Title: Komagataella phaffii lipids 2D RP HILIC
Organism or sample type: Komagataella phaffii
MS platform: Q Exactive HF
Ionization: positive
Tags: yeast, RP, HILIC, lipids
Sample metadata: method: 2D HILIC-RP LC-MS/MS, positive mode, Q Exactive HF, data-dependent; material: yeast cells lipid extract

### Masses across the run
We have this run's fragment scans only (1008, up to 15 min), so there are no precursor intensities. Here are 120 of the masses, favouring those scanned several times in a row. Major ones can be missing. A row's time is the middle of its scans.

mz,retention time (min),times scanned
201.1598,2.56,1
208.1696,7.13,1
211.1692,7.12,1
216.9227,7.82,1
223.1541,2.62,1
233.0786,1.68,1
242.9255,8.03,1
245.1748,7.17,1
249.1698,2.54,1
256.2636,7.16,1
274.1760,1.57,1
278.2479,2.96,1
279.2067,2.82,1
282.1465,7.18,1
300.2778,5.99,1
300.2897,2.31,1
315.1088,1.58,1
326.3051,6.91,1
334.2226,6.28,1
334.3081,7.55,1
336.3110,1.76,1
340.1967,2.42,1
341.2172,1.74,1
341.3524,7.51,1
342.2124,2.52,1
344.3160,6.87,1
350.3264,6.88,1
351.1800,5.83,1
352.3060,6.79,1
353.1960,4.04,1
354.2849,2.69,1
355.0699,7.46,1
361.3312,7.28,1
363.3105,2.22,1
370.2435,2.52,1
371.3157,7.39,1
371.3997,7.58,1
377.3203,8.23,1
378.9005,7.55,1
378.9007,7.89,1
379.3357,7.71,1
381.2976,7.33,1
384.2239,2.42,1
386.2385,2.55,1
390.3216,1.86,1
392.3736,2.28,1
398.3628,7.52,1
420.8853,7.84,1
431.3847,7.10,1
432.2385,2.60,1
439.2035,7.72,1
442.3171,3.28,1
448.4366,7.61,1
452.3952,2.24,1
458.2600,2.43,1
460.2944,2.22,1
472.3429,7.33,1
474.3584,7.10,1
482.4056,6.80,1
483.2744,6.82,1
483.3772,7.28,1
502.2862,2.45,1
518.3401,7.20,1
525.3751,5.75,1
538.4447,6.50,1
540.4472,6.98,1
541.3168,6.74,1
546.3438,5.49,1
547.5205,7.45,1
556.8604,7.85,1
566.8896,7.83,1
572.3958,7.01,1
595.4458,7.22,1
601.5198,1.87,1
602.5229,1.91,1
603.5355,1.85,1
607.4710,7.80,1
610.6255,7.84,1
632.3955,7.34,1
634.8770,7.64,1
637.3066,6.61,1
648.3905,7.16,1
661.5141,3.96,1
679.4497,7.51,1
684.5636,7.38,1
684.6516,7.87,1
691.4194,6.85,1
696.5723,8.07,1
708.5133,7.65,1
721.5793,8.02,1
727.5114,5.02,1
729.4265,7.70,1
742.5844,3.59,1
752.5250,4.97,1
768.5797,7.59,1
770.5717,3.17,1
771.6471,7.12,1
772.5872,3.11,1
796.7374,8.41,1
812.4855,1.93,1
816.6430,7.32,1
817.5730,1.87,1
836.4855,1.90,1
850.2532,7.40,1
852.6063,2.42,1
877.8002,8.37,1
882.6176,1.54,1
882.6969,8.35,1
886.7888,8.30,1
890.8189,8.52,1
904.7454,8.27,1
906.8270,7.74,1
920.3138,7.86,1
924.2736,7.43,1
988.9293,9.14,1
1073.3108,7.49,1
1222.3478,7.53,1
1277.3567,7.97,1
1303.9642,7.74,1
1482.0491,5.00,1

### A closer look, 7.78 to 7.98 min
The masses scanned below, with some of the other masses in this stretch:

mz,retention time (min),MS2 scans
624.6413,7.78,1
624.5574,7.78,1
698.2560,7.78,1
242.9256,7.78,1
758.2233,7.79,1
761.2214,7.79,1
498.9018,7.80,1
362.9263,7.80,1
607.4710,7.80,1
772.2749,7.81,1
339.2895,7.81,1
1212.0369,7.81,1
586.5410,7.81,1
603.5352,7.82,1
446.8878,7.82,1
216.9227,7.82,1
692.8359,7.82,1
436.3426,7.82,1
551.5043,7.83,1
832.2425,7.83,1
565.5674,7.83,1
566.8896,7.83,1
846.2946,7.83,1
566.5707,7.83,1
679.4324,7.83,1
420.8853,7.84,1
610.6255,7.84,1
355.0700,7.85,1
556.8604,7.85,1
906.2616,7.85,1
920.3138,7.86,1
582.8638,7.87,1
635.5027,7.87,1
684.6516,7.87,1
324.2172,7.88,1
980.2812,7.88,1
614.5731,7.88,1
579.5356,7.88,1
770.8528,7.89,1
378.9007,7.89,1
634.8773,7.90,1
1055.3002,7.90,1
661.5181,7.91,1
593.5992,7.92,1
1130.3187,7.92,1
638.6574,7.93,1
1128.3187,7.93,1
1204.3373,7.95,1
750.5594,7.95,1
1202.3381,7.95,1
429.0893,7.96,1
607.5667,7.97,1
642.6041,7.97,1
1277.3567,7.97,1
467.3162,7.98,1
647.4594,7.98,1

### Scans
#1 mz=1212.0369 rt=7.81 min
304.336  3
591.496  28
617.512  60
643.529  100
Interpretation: Best ion formula, uncertain: C74H140NaO10+. Much of the strong signal is not assigned to this ion.

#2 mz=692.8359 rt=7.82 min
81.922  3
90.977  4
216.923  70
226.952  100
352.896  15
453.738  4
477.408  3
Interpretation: Likely inorganic or metal-containing ion. (p = 0.80)

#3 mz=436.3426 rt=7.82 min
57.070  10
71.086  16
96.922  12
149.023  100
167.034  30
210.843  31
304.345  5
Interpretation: Likely formula C26H42O4 ([M+NH4]+, ion C26H46NO4+). (p = 0.90).
Fragment ions: 57.070 C4H9+; 71.086 C5H11+; 149.023 C8H5O3+; 167.034 C8H7O4+
Possible structures for C26H42O4 [M+NH4]+ (probability): 0.11 Dinonyl phthalate, CCCCCCCCCOC(=O)c1ccccc1C(=O)OCCCCCCCCC; 0.05 Octyl decyl phthalate, CCCCCCCCCCOC(=O)c1ccccc1C(=O)OCCCCCCCC; 0.04 1-O-heptyl 2-O-undecyl benzene-1,2-dicarboxylate, CCCCCCCCCCCOC(=O)c1ccccc1C(=O)OCCCCCCC; 0.03 bis(2-ethylheptyl) benzene-1,2-dicarboxylate, CCCCCC(CC)COC(=O)c1ccccc1C(=O)OCC(CC)CCCCC; 0.77 something else

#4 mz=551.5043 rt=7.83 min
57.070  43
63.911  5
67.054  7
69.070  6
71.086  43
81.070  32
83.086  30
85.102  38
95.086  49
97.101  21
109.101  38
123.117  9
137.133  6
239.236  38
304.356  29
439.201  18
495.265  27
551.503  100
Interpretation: Best ion formula, uncertain: C35H67O4+.
Fragment ions: 57.070 C4H9+; 67.054 C5H7+; 69.070 C5H9+; 71.086 C5H11+; 81.070 C6H9+; 83.086 C6H11+; 85.102 C6H13+; 95.086 C7H11+; 97.101 C7H13+; 109.101 C8H13+; 123.117 C9H15+; 137.133 C10H17+; 239.236 C16H31O+; 551.503 C35H67O4+ (precursor)

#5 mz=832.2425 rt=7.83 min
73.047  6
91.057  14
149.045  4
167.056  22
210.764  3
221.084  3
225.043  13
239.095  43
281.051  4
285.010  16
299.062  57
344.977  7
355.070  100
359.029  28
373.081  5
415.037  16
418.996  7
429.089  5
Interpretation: Likely siloxane background ion. (p = 0.95)

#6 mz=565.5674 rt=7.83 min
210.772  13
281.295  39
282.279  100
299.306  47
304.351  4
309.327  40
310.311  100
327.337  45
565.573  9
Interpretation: Likely N-[2-(hexadecanoylamino)ethyl]octadecanamide, CCCCCCCCCCCCCCCCCC(=O)NCCNC(=O)CCCCCCCCCCCCCCC or a close isomer (C36H72N2O2, [M+H]+). (p = 0.73). Class: Fatty Acyls.
Fragment ions: 281.295 C18H37N2+; 282.279 C18H36NO+; 299.306 C18H39N2O+; 309.327 C20H41N2+; 310.311 C20H40NO+; 327.337 C20H43N2O+; 565.573 C36H73N2O2+ (precursor)

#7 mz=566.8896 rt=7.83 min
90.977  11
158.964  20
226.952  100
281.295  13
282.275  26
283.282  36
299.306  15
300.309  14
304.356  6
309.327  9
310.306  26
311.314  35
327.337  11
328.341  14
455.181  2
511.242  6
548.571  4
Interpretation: Likely salt cluster ion. (p = 0.82)

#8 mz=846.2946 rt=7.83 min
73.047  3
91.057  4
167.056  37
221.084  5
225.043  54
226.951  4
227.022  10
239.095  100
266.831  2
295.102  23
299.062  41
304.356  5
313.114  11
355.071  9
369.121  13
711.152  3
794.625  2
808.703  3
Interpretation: Likely siloxane background ion. (p = 0.95)

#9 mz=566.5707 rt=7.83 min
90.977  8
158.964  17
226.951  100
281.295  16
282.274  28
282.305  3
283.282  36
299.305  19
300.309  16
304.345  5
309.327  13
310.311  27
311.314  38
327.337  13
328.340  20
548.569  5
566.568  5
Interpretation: Ion formula C36H73N2O2+; adduct and structure open. The selected precursor is its M+1 isotope peak.

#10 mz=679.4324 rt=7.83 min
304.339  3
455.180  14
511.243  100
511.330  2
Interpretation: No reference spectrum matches. Formula candidates: C40H59N2O7+ 0.11.

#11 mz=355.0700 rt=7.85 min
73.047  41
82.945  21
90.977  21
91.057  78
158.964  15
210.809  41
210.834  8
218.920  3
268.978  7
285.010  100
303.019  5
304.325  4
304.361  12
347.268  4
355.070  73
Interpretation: Likely siloxane background ion. (p = 0.95)

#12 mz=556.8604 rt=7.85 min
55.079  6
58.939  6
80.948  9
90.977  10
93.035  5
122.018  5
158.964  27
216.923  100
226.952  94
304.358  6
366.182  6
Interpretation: Likely inorganic or metal-containing ion. (p = 0.80)

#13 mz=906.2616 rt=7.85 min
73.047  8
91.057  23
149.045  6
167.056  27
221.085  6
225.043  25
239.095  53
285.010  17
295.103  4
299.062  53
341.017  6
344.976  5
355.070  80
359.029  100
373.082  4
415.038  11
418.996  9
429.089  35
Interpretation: Likely siloxane background ion. (p = 0.95)

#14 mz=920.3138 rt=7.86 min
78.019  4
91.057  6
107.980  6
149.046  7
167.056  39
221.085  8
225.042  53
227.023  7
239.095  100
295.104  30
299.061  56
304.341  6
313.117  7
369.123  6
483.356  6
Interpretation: Likely siloxane background ion. (p = 0.95)

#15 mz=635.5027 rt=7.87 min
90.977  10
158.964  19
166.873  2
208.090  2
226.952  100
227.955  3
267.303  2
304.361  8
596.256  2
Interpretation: Ion formula C37H72KO5+; adduct and structure open. This ion alone may not settle the call. Much of the strong signal is not assigned to this ion.

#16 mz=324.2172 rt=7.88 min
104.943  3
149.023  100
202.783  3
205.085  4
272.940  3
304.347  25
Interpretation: Ion formula C18H30NO4+; adduct and structure open. (p = 0.98).
Fragment ions: 149.023 C8H5O3+

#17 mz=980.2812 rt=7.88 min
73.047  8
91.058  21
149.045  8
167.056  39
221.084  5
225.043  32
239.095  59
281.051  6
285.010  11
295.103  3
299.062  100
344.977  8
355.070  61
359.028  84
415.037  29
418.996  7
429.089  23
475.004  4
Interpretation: Likely siloxane background ion. (p = 0.95)

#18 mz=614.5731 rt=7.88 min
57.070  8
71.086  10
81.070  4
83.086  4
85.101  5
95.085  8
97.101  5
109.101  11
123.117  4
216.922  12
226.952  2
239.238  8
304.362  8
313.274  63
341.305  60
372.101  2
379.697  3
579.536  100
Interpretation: Level 3: DG 16:0_18:0 | C37H72O5 | [M+NH4]+.
Fragment ions: 57.070 C4H9+; 71.086 C5H11+; 81.070 C6H9+; 83.086 C6H11+; 85.101 C6H13+; 95.085 C7H11+; 97.101 C7H13+; 109.101 C8H13+; 239.238 C16H31O+; 313.274 C19H37O3+; 341.305 C21H41O3+; 579.536 C37H71O4+ loss of H2O + NH3

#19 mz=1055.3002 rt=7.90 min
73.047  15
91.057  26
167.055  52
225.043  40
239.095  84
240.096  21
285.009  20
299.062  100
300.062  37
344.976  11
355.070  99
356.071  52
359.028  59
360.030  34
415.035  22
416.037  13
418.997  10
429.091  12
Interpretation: Likely siloxane background ion. (p = 0.95)

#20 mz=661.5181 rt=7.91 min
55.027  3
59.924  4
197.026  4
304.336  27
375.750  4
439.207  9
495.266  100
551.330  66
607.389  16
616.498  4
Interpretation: Best ion formula, uncertain: C39H74KO5+. This ion alone may not settle the call. Much of the strong signal is not assigned to this ion.

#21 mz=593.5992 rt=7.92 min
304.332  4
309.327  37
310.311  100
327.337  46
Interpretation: Likely CCCCCCCCCCCCCCCCCC(=O)NCCNC(=O)CCCCCCCCCCCCCCCCC or a close isomer (C38H76N2O2, [M+H]+). (p = 0.75).
Fragment ions: 309.327 C20H41N2+; 310.311 C20H40NO+; 327.337 C20H43N2O+

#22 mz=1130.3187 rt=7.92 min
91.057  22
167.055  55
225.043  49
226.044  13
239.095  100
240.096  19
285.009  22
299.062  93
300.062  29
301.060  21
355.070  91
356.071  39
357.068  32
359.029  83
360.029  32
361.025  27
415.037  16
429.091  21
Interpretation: Likely siloxane background ion. (p = 0.95)

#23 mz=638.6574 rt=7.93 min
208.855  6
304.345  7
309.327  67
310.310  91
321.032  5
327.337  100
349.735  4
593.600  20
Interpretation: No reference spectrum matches. Formula candidates: C40H84N3O2+ 0.38. Precursor loses C2H7N to 593.600.

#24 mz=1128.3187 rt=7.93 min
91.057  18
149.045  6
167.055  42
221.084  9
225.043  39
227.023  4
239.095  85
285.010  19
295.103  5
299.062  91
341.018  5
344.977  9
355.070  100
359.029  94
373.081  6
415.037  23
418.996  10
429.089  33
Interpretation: Likely siloxane background ion. (p = 0.95)

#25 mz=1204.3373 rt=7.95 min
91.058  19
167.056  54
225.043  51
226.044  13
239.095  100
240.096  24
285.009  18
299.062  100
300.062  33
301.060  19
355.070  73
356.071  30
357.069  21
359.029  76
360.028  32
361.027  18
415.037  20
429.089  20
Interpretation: Likely siloxane background ion. (p = 0.95)

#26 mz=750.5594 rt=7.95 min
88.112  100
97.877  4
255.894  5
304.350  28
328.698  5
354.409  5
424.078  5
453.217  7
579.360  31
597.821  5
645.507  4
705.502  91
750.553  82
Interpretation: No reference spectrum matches. Formula candidates: C47H77NO4P+ 0.16. Precursor loses C2H7N to 705.502. Small ions: 88.112 C5H14N+.

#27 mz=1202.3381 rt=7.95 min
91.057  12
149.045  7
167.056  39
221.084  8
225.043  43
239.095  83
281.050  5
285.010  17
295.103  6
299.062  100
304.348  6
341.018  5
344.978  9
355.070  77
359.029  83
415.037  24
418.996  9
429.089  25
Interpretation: Likely siloxane background ion. (p = 0.95)

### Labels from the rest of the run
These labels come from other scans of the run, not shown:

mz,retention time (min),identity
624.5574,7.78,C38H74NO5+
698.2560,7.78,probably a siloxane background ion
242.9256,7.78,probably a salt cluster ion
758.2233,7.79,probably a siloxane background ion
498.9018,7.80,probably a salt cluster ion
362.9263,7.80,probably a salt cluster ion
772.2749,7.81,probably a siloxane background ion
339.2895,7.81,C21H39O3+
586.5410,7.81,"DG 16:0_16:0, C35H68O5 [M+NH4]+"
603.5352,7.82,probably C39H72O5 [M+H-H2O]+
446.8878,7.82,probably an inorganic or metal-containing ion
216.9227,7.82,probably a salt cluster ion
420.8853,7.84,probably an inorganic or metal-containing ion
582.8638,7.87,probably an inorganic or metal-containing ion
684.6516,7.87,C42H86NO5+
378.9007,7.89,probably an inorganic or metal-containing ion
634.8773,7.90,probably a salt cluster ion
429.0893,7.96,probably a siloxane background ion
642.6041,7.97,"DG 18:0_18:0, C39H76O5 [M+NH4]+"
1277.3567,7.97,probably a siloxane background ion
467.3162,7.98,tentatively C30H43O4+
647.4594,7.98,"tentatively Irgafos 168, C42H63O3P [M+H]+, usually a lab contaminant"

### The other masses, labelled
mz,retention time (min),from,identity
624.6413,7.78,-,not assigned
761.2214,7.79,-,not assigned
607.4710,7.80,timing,probably [M+K]+ of the molecule that gives 586.5410 (DG 16:0_16:0)
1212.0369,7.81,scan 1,tentatively C74H140NaO10+ (the spectrum may be mixed)
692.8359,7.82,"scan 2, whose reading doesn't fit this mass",not assigned
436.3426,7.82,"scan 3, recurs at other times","probably C26H42O4 [M+NH4]+ (perhaps background, or a peak's tail)"
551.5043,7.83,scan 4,tentatively C35H67O4+
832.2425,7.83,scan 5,probably a siloxane background ion
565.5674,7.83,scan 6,"likely N-[2-(hexadecanoylamino)ethyl]octadecanamide or an isomer, C36H72N2O2 [M+H]+, usually a lab contaminant"
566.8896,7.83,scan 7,probably a salt cluster ion
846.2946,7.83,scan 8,probably a siloxane background ion
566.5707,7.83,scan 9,perhaps an isotope peak of C36H73N2O2+
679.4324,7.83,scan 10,not assigned
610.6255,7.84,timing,"probably [M+NH4]+ of the molecule that gives 593.5992 (C38H76N2O2), usually a lab contaminant"
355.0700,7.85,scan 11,probably a siloxane background ion
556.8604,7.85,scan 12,probably an inorganic or metal-containing ion
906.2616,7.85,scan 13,probably a siloxane background ion
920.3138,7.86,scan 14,probably a siloxane background ion
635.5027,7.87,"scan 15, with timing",probably [M+K]+ of the molecule that gives 614.5731 (DG 16:0_18:0)
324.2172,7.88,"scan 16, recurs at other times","C18H30NO4+ (perhaps background, or a peak's tail)"
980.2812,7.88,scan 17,probably a siloxane background ion
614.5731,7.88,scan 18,"DG 16:0_18:0, C37H72O5 [M+NH4]+"
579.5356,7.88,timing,probably [M+H-H2O]+ of the molecule that gives 614.5731 (DG 16:0_18:0)
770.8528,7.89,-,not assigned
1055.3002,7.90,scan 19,probably a siloxane background ion
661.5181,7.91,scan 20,tentatively C39H74KO5+ (the spectrum may be mixed)
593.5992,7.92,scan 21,"likely CCCCCCCCCCCCCCCCCC(=O)NCCNC(=O)CCCCCCCCCCCCCCCCC or an isomer, C38H76N2O2 [M+H]+, usually a lab contaminant"
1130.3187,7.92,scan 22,probably a siloxane background ion
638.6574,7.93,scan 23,not assigned
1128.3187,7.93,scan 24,probably a siloxane background ion
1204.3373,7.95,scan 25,probably a siloxane background ion
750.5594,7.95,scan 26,not assigned
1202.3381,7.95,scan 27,probably a siloxane background ion
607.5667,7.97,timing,probably [M+H-H2O]+ of the molecule that gives 642.6041 (DG 18:0_18:0)

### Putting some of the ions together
- At 7.81 min, 2 masses probably come from one molecule, DG 16:0_16:0 (C35H68O5): 586.5410 [M+NH4]+ and 607.4710 [M+K]+.
- At 7.88 min, 3 masses probably come from one molecule, DG 16:0_18:0 (C37H72O5): 614.5731 [M+NH4]+, 635.5027 [M+K]+ and 579.5356 [M+H-H2O]+.
- At 7.92 min, 2 masses probably come from one molecule, likely CCCCCCCCCCCCCCCCCC(=O)NCCNC(=O)CCCCCCCCCCCCCCCCC or an isomer (C38H76N2O2), usually a lab contaminant: 593.5992 [M+H]+ and 610.6255 [M+NH4]+.
- At 7.97 min, 2 masses probably come from one molecule, DG 18:0_18:0 (C39H76O5): 642.6041 [M+NH4]+ and 607.5667 [M+H-H2O]+.